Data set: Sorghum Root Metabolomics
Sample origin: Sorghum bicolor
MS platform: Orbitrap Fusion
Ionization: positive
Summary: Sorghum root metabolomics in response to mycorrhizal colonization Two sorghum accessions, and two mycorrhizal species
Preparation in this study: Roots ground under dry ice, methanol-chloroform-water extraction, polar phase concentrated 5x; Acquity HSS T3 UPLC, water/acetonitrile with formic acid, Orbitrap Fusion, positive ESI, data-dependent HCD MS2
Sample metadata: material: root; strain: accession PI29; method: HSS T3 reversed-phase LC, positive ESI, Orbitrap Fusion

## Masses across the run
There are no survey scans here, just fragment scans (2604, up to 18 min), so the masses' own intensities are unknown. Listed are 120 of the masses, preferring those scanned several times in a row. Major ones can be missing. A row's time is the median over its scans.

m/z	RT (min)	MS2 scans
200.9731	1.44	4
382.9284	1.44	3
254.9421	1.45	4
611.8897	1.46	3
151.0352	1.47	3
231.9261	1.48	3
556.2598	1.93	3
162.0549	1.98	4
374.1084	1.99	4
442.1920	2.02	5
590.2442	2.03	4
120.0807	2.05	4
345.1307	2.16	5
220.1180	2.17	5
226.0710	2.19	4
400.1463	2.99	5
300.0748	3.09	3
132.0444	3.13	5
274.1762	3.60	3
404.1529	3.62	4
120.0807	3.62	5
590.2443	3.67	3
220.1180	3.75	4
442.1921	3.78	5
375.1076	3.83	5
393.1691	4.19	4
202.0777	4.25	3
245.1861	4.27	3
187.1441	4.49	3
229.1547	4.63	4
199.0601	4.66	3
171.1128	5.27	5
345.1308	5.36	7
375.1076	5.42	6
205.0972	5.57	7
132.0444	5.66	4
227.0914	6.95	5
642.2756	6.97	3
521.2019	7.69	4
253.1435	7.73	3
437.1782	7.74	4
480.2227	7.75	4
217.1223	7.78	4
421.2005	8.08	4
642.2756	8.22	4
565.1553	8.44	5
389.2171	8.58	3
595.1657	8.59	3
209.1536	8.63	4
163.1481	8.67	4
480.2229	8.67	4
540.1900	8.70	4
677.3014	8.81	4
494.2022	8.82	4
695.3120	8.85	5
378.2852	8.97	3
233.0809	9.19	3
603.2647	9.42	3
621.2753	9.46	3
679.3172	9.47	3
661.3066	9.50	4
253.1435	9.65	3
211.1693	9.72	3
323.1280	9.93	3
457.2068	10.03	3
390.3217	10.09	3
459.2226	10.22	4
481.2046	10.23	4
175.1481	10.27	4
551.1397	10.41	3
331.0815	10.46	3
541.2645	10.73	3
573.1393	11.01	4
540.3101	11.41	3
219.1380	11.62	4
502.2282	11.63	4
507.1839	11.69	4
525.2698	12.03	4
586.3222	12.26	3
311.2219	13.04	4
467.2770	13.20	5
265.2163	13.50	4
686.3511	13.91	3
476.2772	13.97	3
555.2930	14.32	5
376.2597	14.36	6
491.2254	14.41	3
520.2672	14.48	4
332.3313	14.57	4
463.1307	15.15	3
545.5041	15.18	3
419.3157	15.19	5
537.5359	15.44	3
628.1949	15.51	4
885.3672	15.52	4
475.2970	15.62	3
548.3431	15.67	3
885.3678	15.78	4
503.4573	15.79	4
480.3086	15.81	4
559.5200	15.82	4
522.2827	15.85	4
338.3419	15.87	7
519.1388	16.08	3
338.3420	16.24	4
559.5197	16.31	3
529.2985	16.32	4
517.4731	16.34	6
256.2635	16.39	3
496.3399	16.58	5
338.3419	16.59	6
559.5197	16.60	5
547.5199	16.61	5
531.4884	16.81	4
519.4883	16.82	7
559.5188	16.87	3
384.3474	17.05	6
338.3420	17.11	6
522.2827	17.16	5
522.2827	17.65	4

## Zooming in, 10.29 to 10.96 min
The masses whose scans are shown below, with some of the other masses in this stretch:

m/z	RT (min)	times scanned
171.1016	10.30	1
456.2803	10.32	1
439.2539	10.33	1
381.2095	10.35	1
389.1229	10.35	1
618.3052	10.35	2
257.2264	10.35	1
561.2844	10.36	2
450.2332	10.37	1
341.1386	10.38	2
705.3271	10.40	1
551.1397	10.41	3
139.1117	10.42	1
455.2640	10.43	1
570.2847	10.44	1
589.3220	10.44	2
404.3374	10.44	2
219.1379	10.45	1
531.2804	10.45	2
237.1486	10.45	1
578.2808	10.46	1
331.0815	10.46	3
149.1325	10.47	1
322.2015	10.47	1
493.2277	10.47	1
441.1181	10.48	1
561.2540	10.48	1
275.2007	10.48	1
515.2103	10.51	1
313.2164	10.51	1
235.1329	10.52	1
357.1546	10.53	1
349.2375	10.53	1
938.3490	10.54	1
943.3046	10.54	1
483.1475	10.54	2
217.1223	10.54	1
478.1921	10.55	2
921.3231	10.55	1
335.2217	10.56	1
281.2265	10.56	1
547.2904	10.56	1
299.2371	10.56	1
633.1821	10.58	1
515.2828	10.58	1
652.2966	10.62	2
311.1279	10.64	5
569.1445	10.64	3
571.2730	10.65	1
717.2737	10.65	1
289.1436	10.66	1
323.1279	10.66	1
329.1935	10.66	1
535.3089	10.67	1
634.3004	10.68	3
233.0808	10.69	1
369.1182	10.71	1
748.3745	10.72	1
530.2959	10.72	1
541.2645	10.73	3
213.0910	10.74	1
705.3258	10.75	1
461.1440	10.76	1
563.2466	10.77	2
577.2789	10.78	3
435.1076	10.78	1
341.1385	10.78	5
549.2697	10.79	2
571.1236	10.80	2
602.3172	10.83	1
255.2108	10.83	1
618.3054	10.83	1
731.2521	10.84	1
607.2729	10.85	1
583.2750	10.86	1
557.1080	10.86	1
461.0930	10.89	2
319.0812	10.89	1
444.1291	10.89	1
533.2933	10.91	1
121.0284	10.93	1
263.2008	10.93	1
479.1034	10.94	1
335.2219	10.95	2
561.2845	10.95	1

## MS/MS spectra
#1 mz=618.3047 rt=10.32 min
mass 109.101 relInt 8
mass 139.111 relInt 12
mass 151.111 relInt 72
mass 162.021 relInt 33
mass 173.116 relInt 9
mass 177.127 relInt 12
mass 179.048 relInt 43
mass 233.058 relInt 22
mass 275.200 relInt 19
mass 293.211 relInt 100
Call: C28H48N3O10S+; most likely C28H47N3O10S as [M+H]+. No structure assigned. Confidence 0.94. Likely class: Carboxylic acids and derivatives.
Peaks:
109.101 C8H13+
139.111 C9H15O+
151.111 C10H15O+
162.021 C5H8NO3S+
173.116 C9H17O3+
177.127 C12H17O+
275.200 C18H27O2+
293.211 C18H29O3+
Candidates for C28H47N3O10S [M+H]+, with the chance of each:
CCCCCC(=O)C=CC(SCC(NC(=O)CCC(N)C(=O)O)C(=O)NCC(=O)O)C(O)CCCCCCCC(=O)O (in silico) 13%
CCCCCC(=O)CC(SCC(NC(=O)CCC(N)C(=O)O)C(=O)NCC(=O)O)C1OC1CCCCCCCC(=O)O (in silico) 3%
none of these 84%

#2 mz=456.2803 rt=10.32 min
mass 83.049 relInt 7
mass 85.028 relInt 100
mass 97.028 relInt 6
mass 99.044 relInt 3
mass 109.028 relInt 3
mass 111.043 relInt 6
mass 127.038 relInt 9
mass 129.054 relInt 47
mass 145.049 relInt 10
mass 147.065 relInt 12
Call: [M+NH4]+ of C20H38O10; a weak lead is CCCCCCCCOC1OC(COC2OC(C)C(O)C(O)C2O)C(O)C(O)C1O or something close to it. Confidence 0.51. Likely class: Fatty Acyls.
Peaks:
83.049 C5H7O+
85.028 C4H5O2+
97.028 C5H5O2+
111.043 C6H7O2+
127.038 C6H7O3+
129.054 C6H9O3+
145.049 C6H9O4+
147.065 C6H11O4+
Candidates for C20H38O10 [M+NH4]+, with the chance of each:
CCCCCCCCOC1OC(COC2OC(C)C(O)C(O)C2O)C(O)C(O)C1O 17%
CCCCCCCCOC1OC(CO)C(O)C(O)C1OC1OC(C)C(O)C(O)C1O 5%
CCCCCCCCOC1OC(CO)C(OC2OC(C)C(O)C(O)C2O)C(O)C1O 5%
CCCCCCCCOC1OC(CO)C(O)C(OC2OC(C)C(O)C(O)C2O)C1O 4%
none of these 69%

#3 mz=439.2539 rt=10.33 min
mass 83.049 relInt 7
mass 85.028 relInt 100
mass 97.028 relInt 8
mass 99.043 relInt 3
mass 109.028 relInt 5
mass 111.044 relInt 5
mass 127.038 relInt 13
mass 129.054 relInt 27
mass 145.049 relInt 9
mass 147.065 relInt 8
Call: Appears at about the same time as scan 2, and the two masses fit one molecule, C20H38O10, as [M+NH4]+ there and [M+H]+ here. So this ion is probably C20H39O10+.
Peaks:
83.049 C5H7O+
85.028 C4H5O2+
97.028 C5H5O2+
109.028 C6H5O2+
111.044 C6H7O2+
127.038 C6H7O3+
129.054 C6H9O3+
145.049 C6H9O4+
147.065 C6H11O4+
Candidates for C20H38O10 [M+H]+, with the chance of each:
CCCCCCCCOC1OC(CO)C(O)C(O)C1OC1OC(C)C(O)C(O)C1O 11%
CCCCCCCCOC1OC(CO)C(OC2OC(C)C(O)C(O)C2O)C(O)C1O 4%
CCCCCCCCOC1OC(COC2OC(C)C(O)C(O)C2O)C(O)C(O)C1O 4%
CCCCCCCCOC1OC(CO)C(O)C(OC2OC(C)C(O)C(O)C2O)C1O 3%
none of these 78%

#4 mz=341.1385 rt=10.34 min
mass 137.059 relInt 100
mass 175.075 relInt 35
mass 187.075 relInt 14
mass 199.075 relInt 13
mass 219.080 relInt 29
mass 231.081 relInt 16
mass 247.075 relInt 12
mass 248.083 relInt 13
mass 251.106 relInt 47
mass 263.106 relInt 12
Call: Ion formula C20H21O5+; adduct and structure open. Confidence 1.00.
Peaks:
137.059 C8H9O2+
175.075 C11H11O2+
187.075 C12H11O2+
199.075 C13H11O2+
219.080 C16H11O+
231.081 C17H11O+
247.075 C17H11O2+
248.083 C17H12O2+•
251.106 C17H15O2+ (C3H6O3 lost)
263.106 C18H15O2+ (C2H6O3 lost)

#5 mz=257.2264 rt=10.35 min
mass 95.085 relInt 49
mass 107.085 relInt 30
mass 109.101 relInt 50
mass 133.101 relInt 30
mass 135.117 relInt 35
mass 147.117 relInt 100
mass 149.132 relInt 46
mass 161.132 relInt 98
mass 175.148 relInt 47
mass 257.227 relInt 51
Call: Ion formula C19H29+; adduct and structure open. Confidence 1.00. Likely class: Steroids and steroid derivatives.
Peaks:
95.085 C7H11+
107.085 C8H11+
109.101 C8H13+
133.101 C10H13+
135.117 C10H15+
147.117 C11H15+
149.132 C11H17+
161.132 C12H17+ (C7H12 lost)
175.148 C13H19+ (C6H10 lost)
257.227 C19H29+ (precursor)
Candidates, with the chance of each:
Androstane-3,17-diol, CC12CCC3C(CCC4CC(O)CCC43C)C1CCC2O as [M+H-2H2O]+ 11%
CC12CCCC1C1CC=C3CC(O)CCC3(C)C1CC2 as [M+H-H2O]+ 9%
CC12CCCC=C1CCC1C2CCC2(C)C(O)CCC12 as [M+H-H2O]+ 9%
none of these 71%

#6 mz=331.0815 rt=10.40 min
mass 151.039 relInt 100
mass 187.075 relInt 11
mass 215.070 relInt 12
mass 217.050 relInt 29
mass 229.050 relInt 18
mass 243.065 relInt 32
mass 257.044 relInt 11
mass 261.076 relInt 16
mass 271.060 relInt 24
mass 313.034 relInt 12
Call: Ion formula C17H15O7+; adduct and structure open. Confidence 1.00.
Peaks:
151.039 C8H7O3+
187.075 C12H11O2+
215.070 C13H11O3+
217.050 C12H9O4+
243.065 C14H11O4+ (C3H4O3 lost)
257.044 C14H9O5+ (C3H6O2 lost)
261.076 C14H13O5+ (C3H2O2 lost)
271.060 C15H11O5+ (C2H4O2 lost)

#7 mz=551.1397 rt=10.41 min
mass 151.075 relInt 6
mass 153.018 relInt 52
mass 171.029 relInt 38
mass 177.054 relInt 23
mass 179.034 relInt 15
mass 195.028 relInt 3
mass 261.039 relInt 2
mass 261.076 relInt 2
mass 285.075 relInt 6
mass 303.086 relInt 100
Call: C25H27O14+; most likely C25H26O14 as [M+H]+. No structure assigned. Confidence 0.99. Likely class: Flavonoids.
Peaks:
151.075 C9H11O2+
153.018 C7H5O4+
171.029 C7H7O5+
177.054 C10H9O3+
179.034 C9H7O4+
285.075 C16H13O5+
303.086 C16H15O6+
Candidates for C25H26O14 [M+H]+, with the chance of each:
COc1ccc(C2CC(=O)c3c(O)cc(OC4OC(COC(=O)CC(=O)O)C(O)C(O)C4O)cc3O2)cc1O (in silico) 19%
none of these 81%

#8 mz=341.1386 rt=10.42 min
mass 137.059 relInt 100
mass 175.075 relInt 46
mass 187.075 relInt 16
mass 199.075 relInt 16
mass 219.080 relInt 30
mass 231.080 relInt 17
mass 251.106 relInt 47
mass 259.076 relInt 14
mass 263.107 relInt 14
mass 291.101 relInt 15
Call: Ion formula C20H21O5+; adduct and structure open. Confidence 1.00.
Peaks:
137.059 C8H9O2+
175.075 C11H11O2+
187.075 C12H11O2+
199.075 C13H11O2+
219.080 C16H11O+
231.080 C17H11O+
251.106 C17H15O2+ (C3H6O3 lost)
291.101 C19H15O3+

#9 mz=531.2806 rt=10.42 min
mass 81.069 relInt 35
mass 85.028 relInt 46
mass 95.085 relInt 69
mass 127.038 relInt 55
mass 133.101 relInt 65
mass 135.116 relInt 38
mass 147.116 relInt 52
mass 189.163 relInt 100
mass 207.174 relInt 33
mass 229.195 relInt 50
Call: Ion formula C26H43O11+; adduct and structure open. Confidence 0.92.
Peaks:
81.069 C6H9+
85.028 C4H5O2+
95.085 C7H11+
127.038 C6H7O3+
133.101 C10H13+
135.116 C10H15+
147.116 C11H15+
189.163 C14H21+
207.174 C14H23O+
229.195 C17H25+

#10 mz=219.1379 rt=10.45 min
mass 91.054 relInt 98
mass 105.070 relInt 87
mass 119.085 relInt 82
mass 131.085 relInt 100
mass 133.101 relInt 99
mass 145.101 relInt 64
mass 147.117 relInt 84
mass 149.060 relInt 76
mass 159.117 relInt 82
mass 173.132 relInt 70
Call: Ion formula C14H19O2+; adduct and structure open. Confidence 1.00.
Peaks:
91.054 C7H7+
105.070 C8H9+
119.085 C9H11+
131.085 C10H11+ (C4H8O2 lost)
133.101 C10H13+ (C4H6O2 lost)
145.101 C11H13+ (C3H6O2 lost)
147.117 C11H15+ (C3H4O2 lost)
149.060 C9H9O2+ (C5H10 lost)
159.117 C12H15+ (C2H4O2 lost)
173.132 C13H17+ (CH2O2 lost)

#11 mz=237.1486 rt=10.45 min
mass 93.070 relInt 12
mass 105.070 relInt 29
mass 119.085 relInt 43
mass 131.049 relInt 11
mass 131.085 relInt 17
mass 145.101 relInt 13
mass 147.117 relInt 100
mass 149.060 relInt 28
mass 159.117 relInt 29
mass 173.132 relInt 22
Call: Ion formula C14H21O3+; adduct and structure open. Confidence 1.00.
Peaks:
93.070 C7H9+
105.070 C8H9+
119.085 C9H11+
131.085 C10H11+
145.101 C11H13+ (C3H8O3 lost)
147.117 C11H15+ (C3H6O3 lost)
149.060 C9H9O2+ (C5H12O lost)
159.117 C12H15+ (C2H6O3 lost)
173.132 C13H17+ (CH2O2 + H2O lost)

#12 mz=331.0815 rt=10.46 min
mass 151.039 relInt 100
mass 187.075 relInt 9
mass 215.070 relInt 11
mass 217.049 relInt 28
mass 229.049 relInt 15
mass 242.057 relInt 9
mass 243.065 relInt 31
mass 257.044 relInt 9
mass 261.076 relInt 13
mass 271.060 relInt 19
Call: Ion formula C17H15O7+; adduct and structure open. Confidence 1.00.
Peaks:
151.039 C8H7O3+
187.075 C12H11O2+
215.070 C13H11O3+
217.049 C12H9O4+
229.049 C13H9O4+
243.065 C14H11O4+ (C3H4O3 lost)
257.044 C14H9O5+ (C3H6O2 lost)
261.076 C14H13O5+ (C3H2O2 lost)
271.060 C15H11O5+ (C2H4O2 lost)

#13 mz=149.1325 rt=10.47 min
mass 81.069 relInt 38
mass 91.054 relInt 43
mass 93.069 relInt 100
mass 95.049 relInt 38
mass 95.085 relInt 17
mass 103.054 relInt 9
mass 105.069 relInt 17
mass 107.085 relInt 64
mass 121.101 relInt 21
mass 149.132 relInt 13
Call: Ion formula C11H17+; adduct and structure open. Confidence 1.00.
Peaks:
81.069 C6H9+ (C5H8 lost)
91.054 C7H7+ (C4H10 lost)
93.069 C7H9+ (C4H8 lost)
95.085 C7H11+ (C4H6 lost)
105.069 C8H9+ (C3H8 lost)
107.085 C8H11+ (C3H6 lost)
121.101 C9H13+ (C2H4 lost)
149.132 C11H17+ (precursor)

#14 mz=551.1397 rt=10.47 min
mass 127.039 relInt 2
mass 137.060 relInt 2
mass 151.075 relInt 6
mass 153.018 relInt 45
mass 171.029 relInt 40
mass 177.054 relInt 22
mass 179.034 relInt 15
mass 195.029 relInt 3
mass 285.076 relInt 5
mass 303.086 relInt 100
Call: C25H27O14+; most likely C25H26O14 as [M+H]+. No structure assigned. Confidence 0.99. Likely class: Flavonoids.
Peaks:
151.075 C9H11O2+
153.018 C7H5O4+
171.029 C7H7O5+
177.054 C10H9O3+
179.034 C9H7O4+
285.076 C16H13O5+
303.086 C16H15O6+
Candidates for C25H26O14 [M+H]+, with the chance of each:
COc1ccc(C2CC(=O)c3c(O)cc(OC4OC(COC(=O)CC(=O)O)C(O)C(O)C4O)cc3O2)cc1O (in silico) 19%
none of these 81%

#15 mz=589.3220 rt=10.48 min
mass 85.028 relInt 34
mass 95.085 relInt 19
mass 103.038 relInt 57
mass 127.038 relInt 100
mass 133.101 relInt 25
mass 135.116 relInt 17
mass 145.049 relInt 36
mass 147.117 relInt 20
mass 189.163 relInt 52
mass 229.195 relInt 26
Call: Ion formula C29H49O12+; adduct and structure open. Confidence 0.97.
Peaks:
85.028 C4H5O2+
95.085 C7H11+
103.038 C4H7O3+
127.038 C6H7O3+
133.101 C10H13+
135.116 C10H15+
145.049 C6H9O4+
147.117 C11H15+
189.163 C14H21+
229.195 C17H25+

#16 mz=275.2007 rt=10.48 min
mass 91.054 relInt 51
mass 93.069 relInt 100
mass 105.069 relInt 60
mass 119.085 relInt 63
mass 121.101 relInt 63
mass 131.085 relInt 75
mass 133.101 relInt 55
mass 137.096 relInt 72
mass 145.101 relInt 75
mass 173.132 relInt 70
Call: Ion formula C18H27O2+; adduct and structure open. Confidence 1.00.
Peaks:
91.054 C7H7+
93.069 C7H9+
105.069 C8H9+
119.085 C9H11+
121.101 C9H13+
131.085 C10H11+
133.101 C10H13+
137.096 C9H13O+
145.101 C11H13+
173.132 C13H17+

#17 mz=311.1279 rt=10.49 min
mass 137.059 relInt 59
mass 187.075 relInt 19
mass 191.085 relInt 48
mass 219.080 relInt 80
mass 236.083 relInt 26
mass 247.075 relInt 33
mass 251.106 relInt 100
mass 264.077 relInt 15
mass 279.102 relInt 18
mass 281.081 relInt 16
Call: Ion formula C19H19O4+; adduct and structure open. Confidence 1.00.
Peaks:
137.059 C8H9O2+
187.075 C12H11O2+
191.085 C15H11+
219.080 C16H11O+ (C3H8O3 lost)
236.083 C16H12O2+•
247.075 C17H11O2+
251.106 C17H15O2+ (C2H4O2 lost)
264.077 C17H12O3+•

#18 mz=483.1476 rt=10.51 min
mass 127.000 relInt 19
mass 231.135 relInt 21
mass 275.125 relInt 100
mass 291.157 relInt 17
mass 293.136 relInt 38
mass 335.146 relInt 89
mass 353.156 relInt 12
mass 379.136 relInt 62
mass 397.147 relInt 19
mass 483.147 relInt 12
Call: C20H28NaO12+; most likely C20H28O12 as [M+Na]+. No structure assigned. Confidence 0.98.
Peaks:
127.000 C3H4NaO4+
231.135 C13H20NaO2+
275.125 C14H20NaO4+
293.136 C14H22NaO5+
353.156 C16H26NaO7+
379.136 C17H24NaO8+
397.147 C17H26NaO9+ (C3H2O3 lost)
483.147 C20H28NaO12+ (precursor)

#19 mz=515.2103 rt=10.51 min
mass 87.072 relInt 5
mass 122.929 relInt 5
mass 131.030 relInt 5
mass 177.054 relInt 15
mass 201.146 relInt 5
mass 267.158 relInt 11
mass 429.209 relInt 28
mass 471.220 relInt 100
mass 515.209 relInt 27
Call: C22H36NaO12+; most likely C22H36O12 as [M+Na]+. No structure assigned.

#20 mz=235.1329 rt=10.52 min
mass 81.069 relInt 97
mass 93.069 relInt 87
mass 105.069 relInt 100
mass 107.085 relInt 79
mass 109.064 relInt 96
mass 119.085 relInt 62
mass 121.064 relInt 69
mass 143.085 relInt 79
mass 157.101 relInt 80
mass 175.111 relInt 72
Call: Ion formula C14H19O3+; adduct and structure open. Confidence 1.00.
Peaks:
81.069 C6H9+
93.069 C7H9+
105.069 C8H9+
107.085 C8H11+
109.064 C7H9O+
119.085 C9H11+
121.064 C8H9O+
143.085 C11H11+ (C3H8O3 lost)
157.101 C12H13+ (C2H6O3 lost)
175.111 C12H15O+ (C2H4O2 lost)

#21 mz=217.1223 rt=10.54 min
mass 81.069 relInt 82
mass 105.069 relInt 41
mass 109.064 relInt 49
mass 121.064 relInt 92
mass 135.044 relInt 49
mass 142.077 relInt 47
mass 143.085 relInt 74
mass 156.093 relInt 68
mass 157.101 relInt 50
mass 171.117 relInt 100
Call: Ion formula C14H17O2+; adduct and structure open. Confidence 0.99.
Peaks:
81.069 C6H9+
105.069 C8H9+
109.064 C7H9O+
121.064 C8H9O+ (C6H8O lost)
135.044 C8H7O2+ (C6H10 lost)
142.077 C11H10+•
143.085 C11H11+ (C3H6O2 lost)
156.093 C12H12+•
157.101 C12H13+ (C2H4O2 lost)
171.117 C13H15+ (CH2O2 lost)

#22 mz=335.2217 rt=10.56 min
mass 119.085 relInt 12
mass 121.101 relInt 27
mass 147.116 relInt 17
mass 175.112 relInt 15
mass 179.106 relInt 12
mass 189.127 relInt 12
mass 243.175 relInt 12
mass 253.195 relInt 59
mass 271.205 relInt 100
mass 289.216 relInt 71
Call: C20H31O4+; most likely C20H30O4 as [M+H]+. No structure assigned. Confidence 0.91.
Peaks:
119.085 C9H11+
121.101 C9H13+
147.116 C11H15+
175.112 C12H15O+
179.106 C11H15O2+
189.127 C13H17O+
253.195 C19H25+
271.205 C19H27O+ (CH2O2 + H2O lost)
289.216 C19H29O2+ (CH2O2 lost)
Candidates for C20H30O4 [M+H]+, with the chance of each:
C=CC1(C)CC(O)C2(CCC3C(C)(C(=O)O)CCCC3(C)C2=O)C1 11%
8alpha-8-Hydroxy-12-oxo-13-abieten-18-oic acid, CC(C)C1=CC2(O)CCC3C(C)(C(=O)O)CCCC3(C)C2CC1=O 5%
CC1C(=O)C23CCC4C(C)(C(=O)O)CCCC4(C)C2(O)CCC1C3 4%
none of these 80%

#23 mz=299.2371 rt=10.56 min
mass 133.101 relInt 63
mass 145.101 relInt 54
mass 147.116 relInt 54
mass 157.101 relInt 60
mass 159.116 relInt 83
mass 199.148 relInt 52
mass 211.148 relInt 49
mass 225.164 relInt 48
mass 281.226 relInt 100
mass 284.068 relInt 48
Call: Ion formula C21H31O+; adduct and structure open. Confidence 1.00. Likely class: Steroids and steroid derivatives.
Peaks:
133.101 C10H13+
145.101 C11H13+
147.116 C11H15+
157.101 C12H13+
159.116 C12H15+
199.148 C15H19+
211.148 C16H19+ (C5H12O lost)
225.164 C17H21+ (C4H10O lost)
281.226 C21H29+ (H2O lost)

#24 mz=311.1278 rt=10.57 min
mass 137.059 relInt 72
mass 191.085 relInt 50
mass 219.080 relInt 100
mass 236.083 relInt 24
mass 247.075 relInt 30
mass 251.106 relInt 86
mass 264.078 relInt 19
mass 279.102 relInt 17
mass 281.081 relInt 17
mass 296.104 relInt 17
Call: Ion formula C19H19O4+; adduct and structure open. Confidence 1.00.
Peaks:
137.059 C8H9O2+
191.085 C15H11+
219.080 C16H11O+ (C3H8O3 lost)
236.083 C16H12O2+•
247.075 C17H11O2+
251.106 C17H15O2+ (C2H4O2 lost)
264.078 C17H12O3+•
296.104 C18H16O4+•

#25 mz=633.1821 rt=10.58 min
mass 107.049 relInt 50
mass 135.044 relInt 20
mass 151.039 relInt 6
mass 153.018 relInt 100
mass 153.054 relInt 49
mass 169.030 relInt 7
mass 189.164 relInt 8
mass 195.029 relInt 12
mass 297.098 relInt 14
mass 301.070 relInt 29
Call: C30H33O15+; most likely C30H32O15 as [M+H]+. No structure assigned. Confidence 0.90.
Peaks:
107.049 C7H7O+
135.044 C8H7O2+
151.039 C8H7O3+
153.018 C7H5O4+
153.054 C8H9O3+
195.029 C9H7O5+
301.070 C16H13O6+

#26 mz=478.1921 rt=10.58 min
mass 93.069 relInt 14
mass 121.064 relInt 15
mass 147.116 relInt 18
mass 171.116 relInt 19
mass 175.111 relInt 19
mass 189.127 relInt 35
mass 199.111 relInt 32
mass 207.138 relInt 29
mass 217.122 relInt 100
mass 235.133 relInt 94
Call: Appears at about the same time as scan 18, and together they fit one molecule, C20H28O12, as [M+Na]+ there and [M+NH4]+ here. So this ion is probably C20H32NO12+.
Peaks:
93.069 C7H9+
121.064 C8H9O+
147.116 C11H15+
171.116 C13H15+
175.111 C12H15O+
189.127 C13H17O+
199.111 C14H15O+
207.138 C13H19O2+
217.122 C14H17O2+
235.133 C14H19O3+

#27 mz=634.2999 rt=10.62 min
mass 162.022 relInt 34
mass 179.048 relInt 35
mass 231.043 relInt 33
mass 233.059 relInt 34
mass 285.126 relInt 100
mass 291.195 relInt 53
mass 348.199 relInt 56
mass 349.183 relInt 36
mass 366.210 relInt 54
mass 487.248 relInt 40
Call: C28H48N3O11S+; most likely C28H47N3O11S as [M+H]+. No structure assigned. Confidence 0.72.
Peaks:
162.022 C5H8NO3S+
291.195 C18H27O3+
487.248 C26H37N3O4S+•
Candidates for C28H47N3O11S [M+H]+, with the chance of each:
CCCCCC(O)C=CC1C(SCC(NC(=O)CCC(N)C(=O)O)C(=O)NCC(=O)O)CC(O)C1CC(O)CCC(=O)O (in silico) 15%
none of these 85%

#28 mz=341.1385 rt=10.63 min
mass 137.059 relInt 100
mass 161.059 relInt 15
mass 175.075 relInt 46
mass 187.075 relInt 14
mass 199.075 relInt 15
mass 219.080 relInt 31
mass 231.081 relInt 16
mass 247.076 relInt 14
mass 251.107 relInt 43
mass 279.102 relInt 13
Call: Ion formula C20H21O5+; adduct and structure open. Confidence 1.00.
Peaks:
137.059 C8H9O2+
161.059 C10H9O2+
175.075 C11H11O2+
187.075 C12H11O2+
199.075 C13H11O2+
219.080 C16H11O+
Candidates for C20H22O6 [M+H-H2O]+, with the chance of each:
Dehydrodiconiferyl alcohol, COc1cc(C2Oc3c(OC)cc(C=CCO)cc3C2CO)ccc1O 10%
COc1cc(C2Oc3cc(C=CCO)cc(OC)c3C2CO)ccc1O 3%
none of these 87%

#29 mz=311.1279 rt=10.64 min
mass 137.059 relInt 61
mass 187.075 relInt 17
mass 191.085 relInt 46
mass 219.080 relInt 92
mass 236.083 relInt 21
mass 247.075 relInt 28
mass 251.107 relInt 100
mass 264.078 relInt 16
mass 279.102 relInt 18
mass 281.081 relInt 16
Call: Ion formula C19H19O4+; adduct and structure open. Confidence 1.00.
Peaks:
137.059 C8H9O2+
187.075 C12H11O2+
191.085 C15H11+
219.080 C16H11O+ (C3H8O3 lost)
236.083 C16H12O2+•
247.075 C17H11O2+
251.107 C17H15O2+ (C2H4O2 lost)
264.078 C17H12O3+•

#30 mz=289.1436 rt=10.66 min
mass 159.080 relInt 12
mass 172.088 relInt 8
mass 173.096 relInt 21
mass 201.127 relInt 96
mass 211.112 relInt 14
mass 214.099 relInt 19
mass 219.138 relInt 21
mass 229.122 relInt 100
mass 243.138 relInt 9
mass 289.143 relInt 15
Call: Ion formula C17H21O4+; adduct and structure open. Confidence 1.00.
Peaks:
159.080 C11H11O+
173.096 C12H13O+
201.127 C14H17O+ (C3H4O3 lost)
211.112 C15H15O+ (C2H6O3 lost)
214.099 C14H14O2+•
219.138 C14H19O2+ (C3H2O2 lost)
229.122 C15H17O2+ (C2H4O2 lost)
243.138 C16H19O2+ (CH2O2 lost)
289.143 C17H21O4+ (precursor)

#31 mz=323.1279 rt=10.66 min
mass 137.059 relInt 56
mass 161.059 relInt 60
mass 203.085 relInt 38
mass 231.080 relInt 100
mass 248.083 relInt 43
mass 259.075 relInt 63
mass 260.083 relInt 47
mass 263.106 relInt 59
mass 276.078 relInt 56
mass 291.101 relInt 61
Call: Ion formula C20H19O4+; adduct and structure open. Confidence 1.00.
Peaks:
137.059 C8H9O2+
161.059 C10H9O2+
203.085 C16H11+
231.080 C17H11O+ (C3H8O3 lost)
248.083 C17H12O2+•
259.075 C18H11O2+
260.083 C18H12O2+•
263.106 C18H15O2+ (C2H4O2 lost)
276.078 C18H12O3+•
291.101 C19H15O3+ (CH4O lost)

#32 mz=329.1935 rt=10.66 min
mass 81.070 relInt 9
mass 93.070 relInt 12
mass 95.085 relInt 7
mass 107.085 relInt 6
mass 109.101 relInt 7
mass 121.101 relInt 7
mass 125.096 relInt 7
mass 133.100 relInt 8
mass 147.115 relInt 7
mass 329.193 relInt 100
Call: Best ion formula, uncertain: C13H25N6O4+. The call may need more than this one scan. Confidence 0.67.
Peaks:
81.070 C6H9+
93.070 C7H9+
95.085 C7H11+
107.085 C8H11+
109.101 C8H13+
121.101 C9H13+
125.096 C8H13O+
329.193 C13H25N6O4+ (precursor)
Candidates for C13H24N6O4 [M+H]+, with the chance of each:
H-Gly-Pro-Arg-OH, NCC(=O)N1CCCC1C(=O)NC(CCCN=C(N)N)C(=O)O 41%
none of these 59%

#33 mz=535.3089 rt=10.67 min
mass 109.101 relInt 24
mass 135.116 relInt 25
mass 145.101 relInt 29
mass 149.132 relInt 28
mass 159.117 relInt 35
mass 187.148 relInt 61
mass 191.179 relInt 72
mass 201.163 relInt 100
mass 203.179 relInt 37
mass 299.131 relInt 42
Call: Fragments with one fitting formula: 159.117 C12H15+, 149.132 C11H17+, 145.101 C11H13+, 135.116 C10H15+, 109.101 C8H13+.

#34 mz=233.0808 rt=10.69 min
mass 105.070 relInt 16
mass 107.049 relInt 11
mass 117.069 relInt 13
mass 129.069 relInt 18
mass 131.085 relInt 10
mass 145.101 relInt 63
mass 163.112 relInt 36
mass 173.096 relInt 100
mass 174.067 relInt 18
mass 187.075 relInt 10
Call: Ion formula C13H13O4+; adduct and structure open. Confidence 0.98.
Peaks:
105.070 C8H9+
107.049 C7H7O+
117.069 C9H9+
129.069 C10H9+
131.085 C10H11+
145.101 C11H13+ (C2O4 lost)
174.067 C11H10O2+•
187.075 C12H11O2+ (CH2O2 lost)

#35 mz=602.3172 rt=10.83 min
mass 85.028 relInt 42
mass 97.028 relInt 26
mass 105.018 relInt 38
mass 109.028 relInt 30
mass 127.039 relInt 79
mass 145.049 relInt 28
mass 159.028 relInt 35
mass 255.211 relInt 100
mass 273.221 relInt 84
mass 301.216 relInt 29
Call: C29H48NO12+; most likely C29H44O12 as [M+NH4]+. No structure assigned. Confidence 0.99.
Peaks:
85.028 C4H5O2+
97.028 C5H5O2+
105.018 C3H5O4+
109.028 C6H5O2+
127.039 C6H7O3+
145.049 C6H9O4+
159.028 C6H7O5+
255.211 C19H27+
273.221 C19H29O+
301.216 C20H29O2+

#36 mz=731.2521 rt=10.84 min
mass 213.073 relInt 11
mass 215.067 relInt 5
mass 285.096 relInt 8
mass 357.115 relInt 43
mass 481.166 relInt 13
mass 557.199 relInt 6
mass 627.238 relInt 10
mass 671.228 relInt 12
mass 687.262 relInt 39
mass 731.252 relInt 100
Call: C34H44NaO16+; most likely C34H44O16 as [M+Na]+. No structure assigned. Confidence 0.94.
Peaks:
213.073 C8H14NaO5+
215.067 C11H12NaO3+
285.096 C13H17O7+
481.166 C21H30NaO11+
627.238 C31H40NaO12+
671.228 C32H40NaO14+ (C2H4O2 lost)
687.262 C33H44NaO14+ (CO2 lost)
731.252 C34H44NaO16+ (precursor)

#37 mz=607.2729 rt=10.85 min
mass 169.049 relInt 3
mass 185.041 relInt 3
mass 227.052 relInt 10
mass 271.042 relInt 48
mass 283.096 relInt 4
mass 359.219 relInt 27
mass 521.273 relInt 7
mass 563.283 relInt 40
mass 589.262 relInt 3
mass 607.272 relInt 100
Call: Appears at about the same time as scan 35, and the two masses fit one molecule, C29H44O12, as [M+NH4]+ there and [M+Na]+ here. The ion is then C29H44NaO12+.
Peaks:
169.049 C8H9O4+
185.041 C6H10NaO5+
227.052 C8H12NaO6+
271.042 C9H12NaO8+
283.096 C17H15O4+
359.219 C20H32NaO4+
521.273 C28H41O9+ (CH3NaO3 lost)
607.272 C29H44NaO12+ (precursor)

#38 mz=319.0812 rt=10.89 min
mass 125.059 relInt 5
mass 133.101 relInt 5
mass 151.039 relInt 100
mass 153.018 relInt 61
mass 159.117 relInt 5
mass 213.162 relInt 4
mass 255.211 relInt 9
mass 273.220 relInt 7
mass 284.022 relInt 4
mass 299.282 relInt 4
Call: C16H15O7+; most likely C16H14O7 as [M+H]+. No structure assigned. Confidence 0.98.
Peaks:
125.059 C7H9O2+
151.039 C8H7O3+
153.018 C7H5O4+

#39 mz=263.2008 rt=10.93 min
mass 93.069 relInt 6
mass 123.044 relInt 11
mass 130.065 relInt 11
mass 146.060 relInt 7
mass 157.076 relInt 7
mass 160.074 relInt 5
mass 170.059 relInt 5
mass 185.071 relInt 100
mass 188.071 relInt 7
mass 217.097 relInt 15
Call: Fragments with one fitting formula: 123.044 C7H7O2+, 93.069 C7H9+.

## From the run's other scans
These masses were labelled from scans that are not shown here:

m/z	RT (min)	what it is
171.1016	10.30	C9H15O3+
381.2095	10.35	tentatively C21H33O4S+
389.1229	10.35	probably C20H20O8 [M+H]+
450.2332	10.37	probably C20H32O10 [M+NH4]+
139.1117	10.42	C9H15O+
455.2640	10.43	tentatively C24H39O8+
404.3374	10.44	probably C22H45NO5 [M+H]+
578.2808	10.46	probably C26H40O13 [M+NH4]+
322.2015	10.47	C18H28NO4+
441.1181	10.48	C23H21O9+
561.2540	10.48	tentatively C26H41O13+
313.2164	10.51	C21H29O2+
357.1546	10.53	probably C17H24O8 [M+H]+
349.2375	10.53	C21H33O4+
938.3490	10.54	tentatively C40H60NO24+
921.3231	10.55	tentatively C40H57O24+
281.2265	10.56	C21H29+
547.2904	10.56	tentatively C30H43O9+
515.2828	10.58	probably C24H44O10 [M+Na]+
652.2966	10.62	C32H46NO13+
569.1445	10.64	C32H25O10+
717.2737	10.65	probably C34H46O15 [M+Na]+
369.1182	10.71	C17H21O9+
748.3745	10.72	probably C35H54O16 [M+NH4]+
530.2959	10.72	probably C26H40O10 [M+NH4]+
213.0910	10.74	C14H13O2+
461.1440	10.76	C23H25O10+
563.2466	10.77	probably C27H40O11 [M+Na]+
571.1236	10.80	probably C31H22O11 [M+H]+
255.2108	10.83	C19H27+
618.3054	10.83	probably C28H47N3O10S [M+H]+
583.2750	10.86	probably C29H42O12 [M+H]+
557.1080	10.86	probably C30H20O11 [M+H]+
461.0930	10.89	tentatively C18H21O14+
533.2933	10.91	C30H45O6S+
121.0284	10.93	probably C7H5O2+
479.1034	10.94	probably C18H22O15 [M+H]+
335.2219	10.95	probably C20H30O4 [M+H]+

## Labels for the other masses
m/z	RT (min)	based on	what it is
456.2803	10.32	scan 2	tentatively CCCCCCCCOC1OC(COC2OC(C)C(O)C(O)C2O)C(O)C(O)C1O or an isomer, C20H38O10 [M+NH4]+
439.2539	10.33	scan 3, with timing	probably [M+H]+ of the molecule that gives 456.2803 (C20H38O10)
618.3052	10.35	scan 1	probably C28H47N3O10S [M+H]+
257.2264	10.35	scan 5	C19H29+
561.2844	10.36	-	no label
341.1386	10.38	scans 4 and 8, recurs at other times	C20H21O5+ (perhaps background, or a peak's tail)
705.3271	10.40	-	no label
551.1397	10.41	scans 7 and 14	probably C25H26O14 [M+H]+
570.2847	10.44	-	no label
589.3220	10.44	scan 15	C29H49O12+
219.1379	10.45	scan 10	C14H19O2+
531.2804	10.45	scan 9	C26H43O11+
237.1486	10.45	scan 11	C14H21O3+
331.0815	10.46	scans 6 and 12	C17H15O7+
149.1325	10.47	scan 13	C11H17+
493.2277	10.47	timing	probably [M+H]+ of the molecule that gives 515.2103 (C22H36O12)
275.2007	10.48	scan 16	C18H27O2+
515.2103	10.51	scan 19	probably C22H36O12 [M+Na]+
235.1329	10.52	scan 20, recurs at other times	C14H19O3+ (perhaps background, or a peak's tail)
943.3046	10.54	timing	probably [2M+Na]+ of the molecule that gives 483.1475 (C20H28O12)
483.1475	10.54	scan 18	probably C20H28O12 [M+Na]+
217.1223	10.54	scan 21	C14H17O2+
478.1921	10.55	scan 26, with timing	probably [M+NH4]+ of the molecule that gives 483.1475 (C20H28O12)
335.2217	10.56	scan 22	probably C20H30O4 [M+H]+
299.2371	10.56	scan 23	C21H31O+
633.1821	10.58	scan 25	probably C30H32O15 [M+H]+
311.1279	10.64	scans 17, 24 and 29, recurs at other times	C19H19O4+ (perhaps background, or a peak's tail)
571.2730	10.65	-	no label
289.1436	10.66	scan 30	C17H21O4+
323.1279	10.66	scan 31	C20H19O4+
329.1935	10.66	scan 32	tentatively C13H25N6O4+
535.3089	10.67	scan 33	no label
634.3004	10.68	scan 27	probably C28H47N3O11S [M+H]+
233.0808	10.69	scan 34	C13H13O4+
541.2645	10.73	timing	probably [M+H]+ of the molecule that gives 563.2466 (C27H40O11)
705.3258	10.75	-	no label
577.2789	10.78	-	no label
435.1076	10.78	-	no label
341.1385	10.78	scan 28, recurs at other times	C20H21O5+ (perhaps background, or a peak's tail)
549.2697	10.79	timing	probably [M+H-2H2O]+ of the molecule that gives 602.3172 (C29H44O12)
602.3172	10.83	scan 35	probably C29H44O12 [M+NH4]+
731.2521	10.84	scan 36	probably C34H44O16 [M+Na]+
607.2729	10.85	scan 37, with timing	probably [M+Na]+ of the molecule that gives 602.3172 (C29H44O12)
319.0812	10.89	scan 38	probably C16H14O7 [M+H]+
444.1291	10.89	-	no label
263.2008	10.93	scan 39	no label
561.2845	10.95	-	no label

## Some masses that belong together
- At 10.32 min, 2 masses probably come from one molecule, tentatively CCCCCCCCOC1OC(COC2OC(C)C(O)C(O)C2O)C(O)C(O)C1O or an isomer (C20H38O10): 456.2803 [M+NH4]+ and 439.2539 [M+H]+.
- At 10.51 min, 2 masses probably come from one molecule, C22H36O12: 515.2103 [M+Na]+ and 493.2277 [M+H]+.
- At 10.54 min, 3 masses probably come from one molecule, C20H28O12: 483.1475 [M+Na]+, 478.1921 [M+NH4]+ and 943.3046 [2M+Na]+.
- At 10.77 min, 2 masses probably come from one molecule, C27H40O11: 563.2466 [M+Na]+ and 541.2645 [M+H]+.
- At 10.83 min, 3 masses probably come from one molecule, C29H44O12: 602.3172 [M+NH4]+, 607.2729 [M+Na]+ and 549.2697 [M+H-2H2O]+.